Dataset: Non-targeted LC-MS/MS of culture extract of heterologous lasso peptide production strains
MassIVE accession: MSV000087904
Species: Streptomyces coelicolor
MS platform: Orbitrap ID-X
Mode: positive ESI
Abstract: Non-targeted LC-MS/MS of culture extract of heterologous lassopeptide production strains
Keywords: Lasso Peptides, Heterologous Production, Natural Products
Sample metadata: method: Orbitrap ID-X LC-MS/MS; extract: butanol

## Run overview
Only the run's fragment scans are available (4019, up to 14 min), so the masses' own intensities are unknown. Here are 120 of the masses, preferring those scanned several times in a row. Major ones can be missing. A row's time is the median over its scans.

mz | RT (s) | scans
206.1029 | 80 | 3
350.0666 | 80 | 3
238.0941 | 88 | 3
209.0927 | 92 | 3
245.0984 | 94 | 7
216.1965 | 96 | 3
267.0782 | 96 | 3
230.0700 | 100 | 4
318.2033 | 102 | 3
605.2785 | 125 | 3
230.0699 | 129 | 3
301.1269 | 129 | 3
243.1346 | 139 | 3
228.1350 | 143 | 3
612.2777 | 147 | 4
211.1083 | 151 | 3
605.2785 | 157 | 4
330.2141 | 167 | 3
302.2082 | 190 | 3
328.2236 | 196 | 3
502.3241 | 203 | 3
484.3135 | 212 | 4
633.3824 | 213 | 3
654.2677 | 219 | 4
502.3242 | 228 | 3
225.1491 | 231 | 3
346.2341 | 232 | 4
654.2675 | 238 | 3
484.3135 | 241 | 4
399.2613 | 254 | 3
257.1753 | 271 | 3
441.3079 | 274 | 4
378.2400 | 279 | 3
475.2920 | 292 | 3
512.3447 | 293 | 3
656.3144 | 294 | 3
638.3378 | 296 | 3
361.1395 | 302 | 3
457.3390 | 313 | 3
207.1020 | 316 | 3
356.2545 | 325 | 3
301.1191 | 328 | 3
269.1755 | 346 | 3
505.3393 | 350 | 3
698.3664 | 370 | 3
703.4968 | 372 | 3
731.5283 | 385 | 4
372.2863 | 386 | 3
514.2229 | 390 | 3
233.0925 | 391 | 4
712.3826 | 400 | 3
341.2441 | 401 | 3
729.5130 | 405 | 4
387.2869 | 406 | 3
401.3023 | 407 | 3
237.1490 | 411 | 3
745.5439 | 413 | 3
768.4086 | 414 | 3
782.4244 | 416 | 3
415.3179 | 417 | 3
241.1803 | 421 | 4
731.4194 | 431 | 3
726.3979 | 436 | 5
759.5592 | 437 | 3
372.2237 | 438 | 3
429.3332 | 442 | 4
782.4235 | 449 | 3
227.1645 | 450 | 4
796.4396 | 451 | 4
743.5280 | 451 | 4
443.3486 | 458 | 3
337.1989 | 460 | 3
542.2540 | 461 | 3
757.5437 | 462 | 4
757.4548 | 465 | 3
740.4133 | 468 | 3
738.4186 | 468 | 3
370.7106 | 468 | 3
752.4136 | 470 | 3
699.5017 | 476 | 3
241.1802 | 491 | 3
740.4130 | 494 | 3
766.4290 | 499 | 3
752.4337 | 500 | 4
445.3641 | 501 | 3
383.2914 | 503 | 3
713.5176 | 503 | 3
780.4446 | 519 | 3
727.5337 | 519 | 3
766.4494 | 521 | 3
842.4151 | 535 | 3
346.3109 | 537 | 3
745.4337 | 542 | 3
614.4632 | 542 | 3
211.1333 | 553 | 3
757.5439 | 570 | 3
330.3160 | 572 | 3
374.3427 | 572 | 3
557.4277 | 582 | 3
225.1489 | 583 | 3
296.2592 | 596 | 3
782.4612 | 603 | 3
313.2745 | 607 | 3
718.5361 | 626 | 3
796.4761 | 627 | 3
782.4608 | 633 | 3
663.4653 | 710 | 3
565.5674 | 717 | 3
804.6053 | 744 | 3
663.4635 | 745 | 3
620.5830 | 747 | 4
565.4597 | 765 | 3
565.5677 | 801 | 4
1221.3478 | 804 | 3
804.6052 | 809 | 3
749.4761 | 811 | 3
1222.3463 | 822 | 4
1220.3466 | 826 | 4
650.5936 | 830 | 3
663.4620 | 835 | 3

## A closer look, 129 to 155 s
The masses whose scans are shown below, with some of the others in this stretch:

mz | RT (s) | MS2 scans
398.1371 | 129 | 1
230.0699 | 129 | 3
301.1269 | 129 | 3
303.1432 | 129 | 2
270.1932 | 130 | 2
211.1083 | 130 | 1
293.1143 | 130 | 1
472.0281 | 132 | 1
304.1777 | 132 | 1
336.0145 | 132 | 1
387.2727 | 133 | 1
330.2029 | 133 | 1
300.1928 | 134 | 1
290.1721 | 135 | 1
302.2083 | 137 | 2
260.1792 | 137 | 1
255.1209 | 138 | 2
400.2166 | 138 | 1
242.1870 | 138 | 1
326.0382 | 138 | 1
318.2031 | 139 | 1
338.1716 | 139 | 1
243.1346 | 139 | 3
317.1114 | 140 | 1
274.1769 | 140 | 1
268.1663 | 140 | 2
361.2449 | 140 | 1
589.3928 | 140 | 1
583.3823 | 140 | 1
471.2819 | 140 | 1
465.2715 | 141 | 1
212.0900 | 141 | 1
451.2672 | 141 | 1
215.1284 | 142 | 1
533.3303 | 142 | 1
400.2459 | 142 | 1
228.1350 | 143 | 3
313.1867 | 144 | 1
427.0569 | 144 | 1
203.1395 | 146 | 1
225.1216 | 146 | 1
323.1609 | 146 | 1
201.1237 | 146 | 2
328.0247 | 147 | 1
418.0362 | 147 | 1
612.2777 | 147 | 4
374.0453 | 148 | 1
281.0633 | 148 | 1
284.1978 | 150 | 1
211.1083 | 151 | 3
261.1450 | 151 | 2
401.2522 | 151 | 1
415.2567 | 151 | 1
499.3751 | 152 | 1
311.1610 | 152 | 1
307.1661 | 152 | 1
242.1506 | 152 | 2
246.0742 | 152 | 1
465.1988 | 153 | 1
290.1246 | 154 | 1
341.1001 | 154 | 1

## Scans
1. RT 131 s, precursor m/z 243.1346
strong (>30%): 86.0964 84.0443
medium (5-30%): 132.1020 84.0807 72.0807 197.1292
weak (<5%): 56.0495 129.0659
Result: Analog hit: Pro-ile | CCC(C)C(NC(=O)C1CCCN1)C(=O)O | [M+H]+ | delta +13.9793 | +O -H2. Ion C11H19N2O4+, neutral C11H18N2O4. Likely change: CH2 oxidized to a carbonyl. The link is tentative.
Fragment ions:
  72.0807 = C4H10N+
  84.0443 = C4H6NO+
  84.0807 = C5H10N+
  86.0964 = C5H12N+
  132.1020 = C6H14NO2+
  197.1292 = C10H17N2O2+ (loss of CH2O2)

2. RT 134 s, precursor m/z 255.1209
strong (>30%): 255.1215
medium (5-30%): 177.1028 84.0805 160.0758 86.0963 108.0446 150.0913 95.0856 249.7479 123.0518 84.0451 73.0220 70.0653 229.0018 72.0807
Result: Fragments with one fitting formula: 150.0913 C9H12NO+, 108.0446 C6H6NO+, 95.0856 C7H11+, 86.0963 C5H12N+, 84.0805 C5H10N+, 84.0451 C4H6NO+, 72.0807 C4H10N+, 70.0653 C4H8N+.

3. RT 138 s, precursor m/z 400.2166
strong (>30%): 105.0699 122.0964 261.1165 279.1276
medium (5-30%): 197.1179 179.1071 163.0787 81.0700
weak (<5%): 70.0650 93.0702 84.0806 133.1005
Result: Fragments with one fitting formula: 122.0964 C8H12N+, 105.0699 C8H9+, 81.0700 C6H9+.

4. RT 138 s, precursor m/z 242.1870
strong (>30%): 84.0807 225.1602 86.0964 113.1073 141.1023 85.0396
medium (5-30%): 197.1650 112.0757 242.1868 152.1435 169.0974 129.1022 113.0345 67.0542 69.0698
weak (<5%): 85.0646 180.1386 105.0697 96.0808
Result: C12H24N3O2+; most likely C12H23N3O2 as [M+H]+. No structure assigned.
Structure candidates for C12H23N3O2 [M+H]+, most likely first:
  3-(4-aminobutyl)-6-(2-methylpropyl)piperazine-2,5-dione, CC(C)CC1NC(=O)C(CCCCN)NC1=O (0.23)
  3-(4-aminobutyl)-6-[(2S)-butan-2-yl]piperazine-2,5-dione, CCC(C)C1NC(=O)C(CCCCN)NC1=O (in silico) (0.04)
  something else (0.73)
Fragment ions:
  67.0542 = C5H7+
  69.0698 = C5H9+
  84.0807 = C5H10N+
  85.0396 = C3H5N2O+
  86.0964 = C5H12N+
  112.0757 = C6H10NO+
  113.0345 = C4H5N2O2+
  113.1073 = C6H13N2+
  129.1022 = C6H13N2O+
  141.1023 = C7H13N2O+
  152.1435 = C10H18N+ (loss of C2H6N2O2)
  169.0974 = C8H13N2O2+ (loss of C4H11N)
  197.1650 = C11H21N2O+ (loss of CH3NO)
  225.1602 = C12H21N2O2+ (loss of NH3)
  242.1868 = C12H24N3O2+ (precursor)

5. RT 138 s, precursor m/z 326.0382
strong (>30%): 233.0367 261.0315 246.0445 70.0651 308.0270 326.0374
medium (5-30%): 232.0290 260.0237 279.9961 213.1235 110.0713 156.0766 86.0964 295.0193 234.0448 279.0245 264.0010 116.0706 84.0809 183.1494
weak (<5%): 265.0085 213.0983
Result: Tentatively Urothion, CSc1c(C(O)CO)sc2nc3nc(N)[nH]c(=O)c3nc12 (C11H11N5O3S2, [M+H]+).
Structure candidates for C11H11N5O3S2 [M+H]+, most likely first:
  Urothion, CSc1c(C(O)CO)sc2nc3nc(N)[nH]c(=O)c3nc12 (0.68)
  something else (0.32)
Fragment ions:
  70.0651 = C4H8N+
  110.0713 = C5H8N3+
  232.0290 = C9H6N5OS+ (loss of C2H6O2S)
  233.0367 = C9H7N5OS+•
  234.0448 = C9H8N5OS+ (loss of C2H4O2S)
  246.0445 = C10H8N5OS+ (loss of CH4O2S)
  260.0237 = C10H6N5O2S+
  261.0315 = C10H7N5O2S+•
  264.0010 = C9H6N5OS2+ (loss of C2H6O2)
  279.9961 = C9H6N5O2S2+ (loss of C2H6O)
  308.0270 = C11H10N5O2S2+ (loss of H2O)
  326.0374 = C11H12N5O3S2+ (precursor)

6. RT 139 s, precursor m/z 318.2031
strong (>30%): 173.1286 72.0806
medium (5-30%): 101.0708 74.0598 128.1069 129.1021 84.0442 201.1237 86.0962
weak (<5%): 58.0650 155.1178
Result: [M+H]+ of C14H27N3O5; a weak lead is Thr-Val-Val, CC(C)C(NC(=O)C(NC(=O)C(N)C(C)O)C(C)C)C(=O)O or something close to it. Likely class: Polypeptides.
Fragment ions:
  58.0650 = C3H8N+
  72.0806 = C4H10N+
  74.0598 = C3H8NO+
  84.0442 = C4H6NO+
  86.0962 = C5H12N+
  101.0708 = C4H9N2O+
  128.1069 = C7H14NO+
  129.1021 = C6H13N2O+
  173.1286 = C8H17N2O2+
  201.1237 = C9H17N2O3+

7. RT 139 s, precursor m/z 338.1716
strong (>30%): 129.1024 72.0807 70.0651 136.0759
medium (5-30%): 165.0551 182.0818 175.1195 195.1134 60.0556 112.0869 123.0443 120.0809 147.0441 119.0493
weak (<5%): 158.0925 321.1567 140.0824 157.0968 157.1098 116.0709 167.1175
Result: C16H24N3O5+; most likely C16H23N3O5 as [M+H]+. No structure assigned.
Structure candidates for C16H23N3O5 [M+H]+, most likely first:
  Gly-Val-Tyr, CC(C)C(NC(=O)CN)C(=O)NC(Cc1ccc(O)cc1)C(=O)O (0.45)
  Val-Gly-Tyr, CC(C)C(N)C(=O)NCC(=O)NC(Cc1ccc(O)cc1)C(=O)O (0.05)
  something else (0.50)
Fragment ions:
  70.0651 = C4H8N+
  72.0807 = C4H10N+
  112.0869 = C5H10N3+
  119.0493 = C8H7O+
  120.0809 = C8H10N+
  123.0443 = C7H7O2+
  129.1024 = C6H13N2O+
  136.0759 = C8H10NO+
  140.0824 = C6H10N3O+
  147.0441 = C9H7O2+
  158.0925 = C6H12N3O2+
  165.0551 = C9H9O3+
  182.0818 = C9H12NO3+
  195.1134 = C10H15N2O2+

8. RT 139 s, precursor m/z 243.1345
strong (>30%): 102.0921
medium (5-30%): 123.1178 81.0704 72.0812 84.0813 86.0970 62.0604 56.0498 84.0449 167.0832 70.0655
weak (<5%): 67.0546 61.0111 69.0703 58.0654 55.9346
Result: C11H19N2O4+; most likely C11H18N2O4 as [M+H]+. No structure assigned. Likely class: Carboxylic acids and derivatives.
Fragment ions:
  56.0498 = C3H6N+
  62.0604 = C2H8NO+
  67.0546 = C5H7+
  70.0655 = C4H8N+
  72.0812 = C4H10N+
  81.0704 = C6H9+
  84.0449 = C4H6NO+
  84.0813 = C5H10N+
  86.0970 = C5H12N+
  102.0921 = C5H12NO+
  123.1178 = C9H15+

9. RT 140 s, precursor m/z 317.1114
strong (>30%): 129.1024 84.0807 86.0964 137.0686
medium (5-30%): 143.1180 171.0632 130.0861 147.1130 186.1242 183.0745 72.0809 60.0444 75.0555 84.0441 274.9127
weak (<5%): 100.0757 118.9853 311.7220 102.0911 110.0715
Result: Ion formula probably C9H22N2O8P+. Another ion of the same compound would help confirm this.
Fragment ions:
  60.0444 = C2H6NO+
  72.0809 = C4H10N+
  75.0555 = C2H7N2O+
  84.0441 = C4H6NO+
  84.0807 = C5H10N+
  86.0964 = C5H12N+
  100.0757 = C5H10NO+
  102.0911 = C5H12NO+
  129.1024 = C6H13N2O+
  130.0861 = C6H12NO2+
  143.1180 = C7H15N2O+
  147.1130 = C6H15N2O2+

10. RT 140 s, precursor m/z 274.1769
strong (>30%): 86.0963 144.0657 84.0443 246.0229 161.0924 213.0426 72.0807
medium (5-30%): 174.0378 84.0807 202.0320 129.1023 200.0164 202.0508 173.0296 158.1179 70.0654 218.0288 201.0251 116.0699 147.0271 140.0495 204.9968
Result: Ion formula probably C12H24N3O4+. The call may need more than this one scan.
Fragment ions:
  70.0654 = C4H8N+
  72.0807 = C4H10N+
  84.0443 = C4H6NO+
  84.0807 = C5H10N+
  86.0963 = C5H12N+
  116.0699 = C5H10NO2+
  129.1023 = C6H13N2O+
  140.0495 = C10H6N+
  144.0657 = C6H10NO3+
  158.1179 = C8H16NO2+
  161.0924 = C6H13N2O3+

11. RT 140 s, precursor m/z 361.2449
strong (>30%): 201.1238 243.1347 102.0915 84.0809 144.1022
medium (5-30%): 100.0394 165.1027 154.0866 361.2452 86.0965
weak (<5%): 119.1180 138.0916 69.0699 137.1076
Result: [M+H]+ of C16H32N4O5; a weak lead is CC(=O)N(O)CCCCCNC(=O)CCC(=O)N(O)CCCCCN or something close to it.
Structure candidates for C16H32N4O5 [M+H]+, most likely first:
  CC(=O)N(O)CCCCCNC(=O)CCC(=O)N(O)CCCCCN (0.39)
  something else (0.61)
Fragment ions:
  84.0809 = C5H10N+
  86.0965 = C5H12N+
  100.0394 = C4H6NO2+
  102.0915 = C5H12NO+
  119.1180 = C5H15N2O+
  138.0916 = C8H12NO+
  144.1022 = C7H14NO2+
  154.0866 = C8H12NO2+
  165.1027 = C9H13N2O+
  201.1238 = C9H17N2O3+
  243.1347 = C11H19N2O4+
  361.2452 = C16H33N4O5+ (precursor)

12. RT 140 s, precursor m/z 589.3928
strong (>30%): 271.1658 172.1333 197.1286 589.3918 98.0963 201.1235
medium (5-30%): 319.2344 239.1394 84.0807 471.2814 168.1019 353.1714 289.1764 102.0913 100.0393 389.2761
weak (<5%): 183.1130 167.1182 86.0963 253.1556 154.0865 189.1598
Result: C27H53N6O8+; most likely C27H52N6O8 as [M+H]+. No structure assigned.
Fragment ions:
  84.0807 = C5H10N+
  86.0963 = C5H12N+
  98.0963 = C6H12N+
  100.0393 = C4H6NO2+
  102.0913 = C5H12NO+
  167.1182 = C9H15N2O+
  168.1019 = C9H14NO2+
  172.1333 = C9H18NO2+
  183.1130 = C9H15N2O2+
  197.1286 = C10H17N2O2+
  201.1235 = C9H17N2O3+
  239.1394 = C12H19N2O3+
  319.2344 = C14H31N4O4+
  389.2761 = C18H37N4O5+
  471.2814 = C22H39N4O7+
  589.3918 = C27H53N6O8+ (precursor)

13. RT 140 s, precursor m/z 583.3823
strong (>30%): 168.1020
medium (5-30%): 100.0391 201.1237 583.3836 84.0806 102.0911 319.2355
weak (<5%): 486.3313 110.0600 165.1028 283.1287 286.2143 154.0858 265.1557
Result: Fragments with one fitting formula: 100.0391 C4H6NO2+, 84.0806 C5H10N+.

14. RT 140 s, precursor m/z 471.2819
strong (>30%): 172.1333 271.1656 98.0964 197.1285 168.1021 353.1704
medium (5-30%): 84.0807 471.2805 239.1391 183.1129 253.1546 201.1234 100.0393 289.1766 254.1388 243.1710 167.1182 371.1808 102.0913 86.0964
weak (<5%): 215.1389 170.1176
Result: Ion formula probably C22H39N4O7+.
Fragment ions:
  84.0807 = C5H10N+
  86.0964 = C5H12N+
  98.0964 = C6H12N+
  100.0393 = C4H6NO2+
  102.0913 = C5H12NO+
  167.1182 = C9H15N2O+
  168.1021 = C9H14NO2+
  170.1176 = C9H16NO2+
  172.1333 = C9H18NO2+
  183.1129 = C9H15N2O2+
  197.1285 = C10H17N2O2+
  201.1234 = C9H17N2O3+
  215.1389 = C10H19N2O3+
  239.1391 = C12H19N2O3+
  243.1710 = C12H23N2O3+
  253.1546 = C13H21N2O3+
  254.1388 = C13H20NO4+
  271.1656 = C13H23N2O4+
  289.1766 = C13H25N2O5+
  353.1704 = C17H25N2O6+
  371.1808 = C17H27N2O7+
  471.2805 = C22H39N4O7+ (precursor)

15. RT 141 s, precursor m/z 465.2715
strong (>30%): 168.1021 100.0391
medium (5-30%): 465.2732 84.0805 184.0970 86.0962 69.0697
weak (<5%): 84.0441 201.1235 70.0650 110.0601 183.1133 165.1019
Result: Fragments with one fitting formula: 100.0391 C4H6NO2+, 86.0962 C5H12N+, 84.0805 C5H10N+, 69.0697 C5H9+. Candidate ion formulas, none certain: C23H37N4O6+ 0.45.

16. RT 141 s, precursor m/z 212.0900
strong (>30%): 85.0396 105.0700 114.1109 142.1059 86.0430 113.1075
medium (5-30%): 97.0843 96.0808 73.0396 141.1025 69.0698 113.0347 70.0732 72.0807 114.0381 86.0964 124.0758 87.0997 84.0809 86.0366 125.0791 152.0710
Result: Fragments with one fitting formula: 124.0758 C7H10NO+, 105.0700 C8H9+, 96.0808 C6H10N+, 86.0964 C5H12N+, 84.0809 C5H10N+, 73.0396 C2H5N2O+, 72.0807 C4H10N+, 69.0698 C5H9+.

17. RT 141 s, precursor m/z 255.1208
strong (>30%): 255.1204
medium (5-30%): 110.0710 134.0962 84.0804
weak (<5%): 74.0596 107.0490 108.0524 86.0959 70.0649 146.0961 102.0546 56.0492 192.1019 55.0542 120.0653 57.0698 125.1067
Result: Fragments with one fitting formula: 146.0961 C10H12N+, 134.0962 C9H12N+, 125.1067 C7H13N2+, 120.0653 C4H10NO3+, 110.0710 C5H8N3+, 107.0490 C7H7O+, 102.0546 C4H8NO2+, 86.0959 C5H12N+, 84.0804 C5H10N+, 74.0596 C3H8NO+, 70.0649 C4H8N+, 57.0698 C4H9+, 56.0492 C3H6N+, 55.0542 C4H7+. Candidate ion formulas, none certain: C9H15N6O3+ 0.24.

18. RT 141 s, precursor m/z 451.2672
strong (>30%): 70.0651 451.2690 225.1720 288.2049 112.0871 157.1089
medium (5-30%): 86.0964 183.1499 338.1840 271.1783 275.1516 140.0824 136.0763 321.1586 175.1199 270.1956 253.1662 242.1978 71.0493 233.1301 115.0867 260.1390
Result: C21H35N6O5+; most likely C21H34N6O5 as [M+H]+. No structure assigned. Likely class: Polypeptides.
Structure candidates for C21H34N6O5 [M+H]+, most likely first:
  arginyl-isoleucyl-tyrosine, CCC(C)C(NC(=O)C(N)CCCNC(=N)N)C(=O)NC(Cc1ccc(O)cc1)C(=O)O (0.16)
  Arg-Leu-Tyr, CC(C)CC(NC(=O)C(N)CCCN=C(N)N)C(=O)NC(Cc1ccc(O)cc1)C(=O)O (0.09)
  something else (0.75)
Fragment ions:
  70.0651 = C4H8N+
  71.0493 = C4H7O+
  86.0964 = C5H12N+
  112.0871 = C5H10N3+
  115.0867 = C5H11N2O+
  136.0763 = C8H10NO+
  140.0824 = C6H10N3O+
  157.1089 = C6H13N4O+
  175.1199 = C6H15N4O2+
  183.1499 = C10H19N2O+
  225.1720 = C11H21N4O+
  242.1978 = C11H24N5O+
  253.1662 = C12H21N4O2+
  260.1390 = C14H18N3O2+
  270.1956 = C17H24N3+
  275.1516 = C16H21NO3+•
  451.2690 = C21H35N6O5+ (precursor)

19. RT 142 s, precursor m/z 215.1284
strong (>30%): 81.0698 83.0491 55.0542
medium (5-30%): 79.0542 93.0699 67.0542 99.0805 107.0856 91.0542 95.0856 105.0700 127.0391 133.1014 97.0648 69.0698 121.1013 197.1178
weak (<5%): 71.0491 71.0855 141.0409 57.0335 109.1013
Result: C11H19O4+; most likely C11H18O4 as [M+H]+. No structure assigned.
Fragment ions:
  55.0542 = C4H7+
  57.0335 = C3H5O+
  67.0542 = C5H7+
  69.0698 = C5H9+
  71.0491 = C4H7O+
  71.0855 = C5H11+
  79.0542 = C6H7+
  81.0698 = C6H9+
  83.0491 = C5H7O+
  91.0542 = C7H7+
  93.0699 = C7H9+
  95.0856 = C7H11+
  97.0648 = C6H9O+
  99.0805 = C6H11O+
  105.0700 = C8H9+
  107.0856 = C8H11+
  109.1013 = C8H13+
  121.1013 = C9H13+ (loss of C2H6O4)
  127.0391 = C6H7O3+ (loss of C5H12O)
  133.1014 = C10H13+
  197.1178 = C11H17O3+ (loss of H2O)

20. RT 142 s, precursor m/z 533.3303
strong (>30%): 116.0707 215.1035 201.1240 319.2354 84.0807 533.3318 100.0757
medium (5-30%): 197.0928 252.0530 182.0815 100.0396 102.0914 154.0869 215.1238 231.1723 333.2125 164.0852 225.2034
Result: C23H45N6O8+; most likely C23H44N6O8 as [M+H]+. No structure assigned. Likely class: Fatty Acyls.
Structure candidates for C23H44N6O8 [M+H]+, most likely first:
  NCCCCCN(O)C(=O)CCC(=O)NCCCCCN(O)C(=O)CCC(=O)NCCCCC(=O)NO (in silico) (0.12)
  NCCCCCN(O)C(=O)CCC(=O)NCCCCCN(O)C(=O)CCC(=O)NCCCCC[N+](=O)[O-] (0.07)
  CC(=O)N(O)CCCN=C(O)CCC(=O)N(O)CCCCCN=C(O)CCC(=O)N(O)CCCCCN (in silico) (0.04)
  something else (0.77)
Fragment ions:
  84.0807 = C5H10N+
  100.0396 = C4H6NO2+
  100.0757 = C5H10NO+
  102.0914 = C5H12NO+
  116.0707 = C5H10NO2+
  154.0869 = C8H12NO2+
  182.0815 = C9H12NO3+
  197.0928 = C9H13N2O3+
  201.1240 = C9H17N2O3+
  252.0530 = C14H8N2O3+•
  333.2125 = C14H29N4O5+
  533.3318 = C23H45N6O8+ (precursor)

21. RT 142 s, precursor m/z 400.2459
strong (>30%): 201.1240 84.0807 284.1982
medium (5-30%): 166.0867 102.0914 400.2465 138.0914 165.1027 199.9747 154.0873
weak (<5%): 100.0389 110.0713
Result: Fragments with one fitting formula: 166.0867 C9H12NO2+, 165.1027 C9H13N2O+, 138.0914 C8H12NO+, 102.0914 C5H12NO+, 84.0807 C5H10N+. Candidate ion formulas, none certain: C19H34N3O6+ 0.11.

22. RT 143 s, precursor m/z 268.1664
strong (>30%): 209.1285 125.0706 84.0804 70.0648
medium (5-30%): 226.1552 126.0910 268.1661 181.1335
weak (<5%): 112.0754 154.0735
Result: C13H22N3O3+; most likely C13H21N3O3 as [M+H]+. No structure assigned. Likely class: Carboxylic acids and derivatives.
Structure candidates for C13H21N3O3 [M+H]+, most likely first:
  CC(=O)NCCCCC1NC(=O)C2CCCN2C1=O (in silico) (0.21)
  something else (0.79)
Fragment ions:
  70.0648 = C4H8N+
  84.0804 = C5H10N+
  125.0706 = C6H9N2O+
  126.0910 = C7H12NO+
  181.1335 = C10H17N2O+ (loss of C3H5NO2)
  209.1285 = C11H17N2O2+ (loss of C2H5NO)
  226.1552 = C11H20N3O2+ (loss of C2H2O)
  268.1661 = C13H22N3O3+ (precursor)

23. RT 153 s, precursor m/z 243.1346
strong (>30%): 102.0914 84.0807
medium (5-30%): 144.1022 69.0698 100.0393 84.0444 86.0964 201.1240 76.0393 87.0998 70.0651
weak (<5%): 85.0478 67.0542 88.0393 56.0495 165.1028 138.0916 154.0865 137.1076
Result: [M+H]+ of C11H18N2O4; a weak lead is UNII-73HDP58ZFK, CC(=O)N(O)CCCCCN1C(=O)CCC1=O or something close to it.
Structure candidates for C11H18N2O4 [M+H]+, most likely first:
  UNII-73HDP58ZFK, CC(=O)N(O)CCCCCN1C(=O)CCC1=O (0.25)
  something else (0.75)
Fragment ions:
  67.0542 = C5H7+
  69.0698 = C5H9+
  70.0651 = C4H8N+
  76.0393 = C2H6NO2+
  84.0444 = C4H6NO+
  84.0807 = C5H10N+
  86.0964 = C5H12N+
  100.0393 = C4H6NO2+
  102.0914 = C5H12NO+
  144.1022 = C7H14NO2+ (loss of C4H5NO2)
  201.1240 = C9H17N2O3+ (loss of C2H2O)

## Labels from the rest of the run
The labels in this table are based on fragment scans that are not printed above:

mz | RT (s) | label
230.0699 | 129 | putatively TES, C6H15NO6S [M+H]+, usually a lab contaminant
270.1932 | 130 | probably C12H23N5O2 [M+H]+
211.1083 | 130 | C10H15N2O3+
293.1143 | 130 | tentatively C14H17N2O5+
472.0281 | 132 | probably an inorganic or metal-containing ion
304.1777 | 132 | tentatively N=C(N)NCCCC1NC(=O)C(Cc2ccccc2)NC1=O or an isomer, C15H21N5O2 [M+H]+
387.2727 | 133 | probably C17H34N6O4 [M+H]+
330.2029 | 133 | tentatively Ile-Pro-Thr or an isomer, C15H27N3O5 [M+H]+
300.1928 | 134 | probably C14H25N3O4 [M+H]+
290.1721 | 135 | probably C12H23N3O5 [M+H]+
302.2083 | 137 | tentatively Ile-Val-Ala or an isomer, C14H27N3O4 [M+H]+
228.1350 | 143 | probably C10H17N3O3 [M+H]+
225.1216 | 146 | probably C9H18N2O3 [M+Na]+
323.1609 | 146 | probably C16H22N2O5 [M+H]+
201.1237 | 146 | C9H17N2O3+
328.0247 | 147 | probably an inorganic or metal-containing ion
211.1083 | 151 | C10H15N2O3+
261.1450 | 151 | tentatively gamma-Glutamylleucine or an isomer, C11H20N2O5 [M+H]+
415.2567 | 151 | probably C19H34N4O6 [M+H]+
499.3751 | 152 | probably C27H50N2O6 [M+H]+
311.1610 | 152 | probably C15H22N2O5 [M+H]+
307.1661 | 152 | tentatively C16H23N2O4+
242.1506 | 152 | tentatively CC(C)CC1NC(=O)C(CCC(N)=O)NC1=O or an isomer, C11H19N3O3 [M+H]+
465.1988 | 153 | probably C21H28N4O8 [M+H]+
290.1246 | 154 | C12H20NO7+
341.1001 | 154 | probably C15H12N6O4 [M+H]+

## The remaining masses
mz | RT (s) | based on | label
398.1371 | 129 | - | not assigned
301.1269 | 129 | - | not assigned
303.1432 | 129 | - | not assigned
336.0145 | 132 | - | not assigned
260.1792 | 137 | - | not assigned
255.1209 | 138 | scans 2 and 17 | not assigned
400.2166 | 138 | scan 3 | not assigned
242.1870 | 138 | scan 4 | probably C12H23N3O2 [M+H]+
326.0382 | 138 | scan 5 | tentatively Urothion, C11H11N5O3S2 [M+H]+
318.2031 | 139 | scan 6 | tentatively Thr-Val-Val or an isomer, C14H27N3O5 [M+H]+
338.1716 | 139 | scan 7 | probably C16H23N3O5 [M+H]+
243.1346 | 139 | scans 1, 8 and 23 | tentatively UNII-73HDP58ZFK or an isomer, C11H18N2O4 [M+H]+
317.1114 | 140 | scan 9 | tentatively C9H22N2O8P+
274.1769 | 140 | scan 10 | tentatively C12H24N3O4+
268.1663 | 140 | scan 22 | probably C13H21N3O3 [M+H]+
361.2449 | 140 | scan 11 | tentatively CC(=O)N(O)CCCCCNC(=O)CCC(=O)N(O)CCCCCN or an isomer, C16H32N4O5 [M+H]+
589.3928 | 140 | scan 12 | probably C27H52N6O8 [M+H]+
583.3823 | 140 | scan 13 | not assigned
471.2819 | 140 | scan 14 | tentatively C22H39N4O7+
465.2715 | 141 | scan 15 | not assigned
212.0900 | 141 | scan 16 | not assigned
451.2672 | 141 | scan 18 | probably C21H34N6O5 [M+H]+
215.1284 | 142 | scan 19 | probably C11H18O4 [M+H]+
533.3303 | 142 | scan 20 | probably C23H44N6O8 [M+H]+
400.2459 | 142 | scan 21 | not assigned
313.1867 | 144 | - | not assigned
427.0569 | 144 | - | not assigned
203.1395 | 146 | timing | probably [M+H]+ of the molecule that gives 225.1216 (C9H18N2O3)
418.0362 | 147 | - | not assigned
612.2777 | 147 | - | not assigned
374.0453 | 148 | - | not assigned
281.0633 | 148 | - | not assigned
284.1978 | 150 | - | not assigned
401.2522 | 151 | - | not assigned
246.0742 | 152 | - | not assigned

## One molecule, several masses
- At 146 s, 2 masses probably come from one molecule, C9H18N2O3: 225.1216 [M+Na]+ and 203.1395 [M+H]+.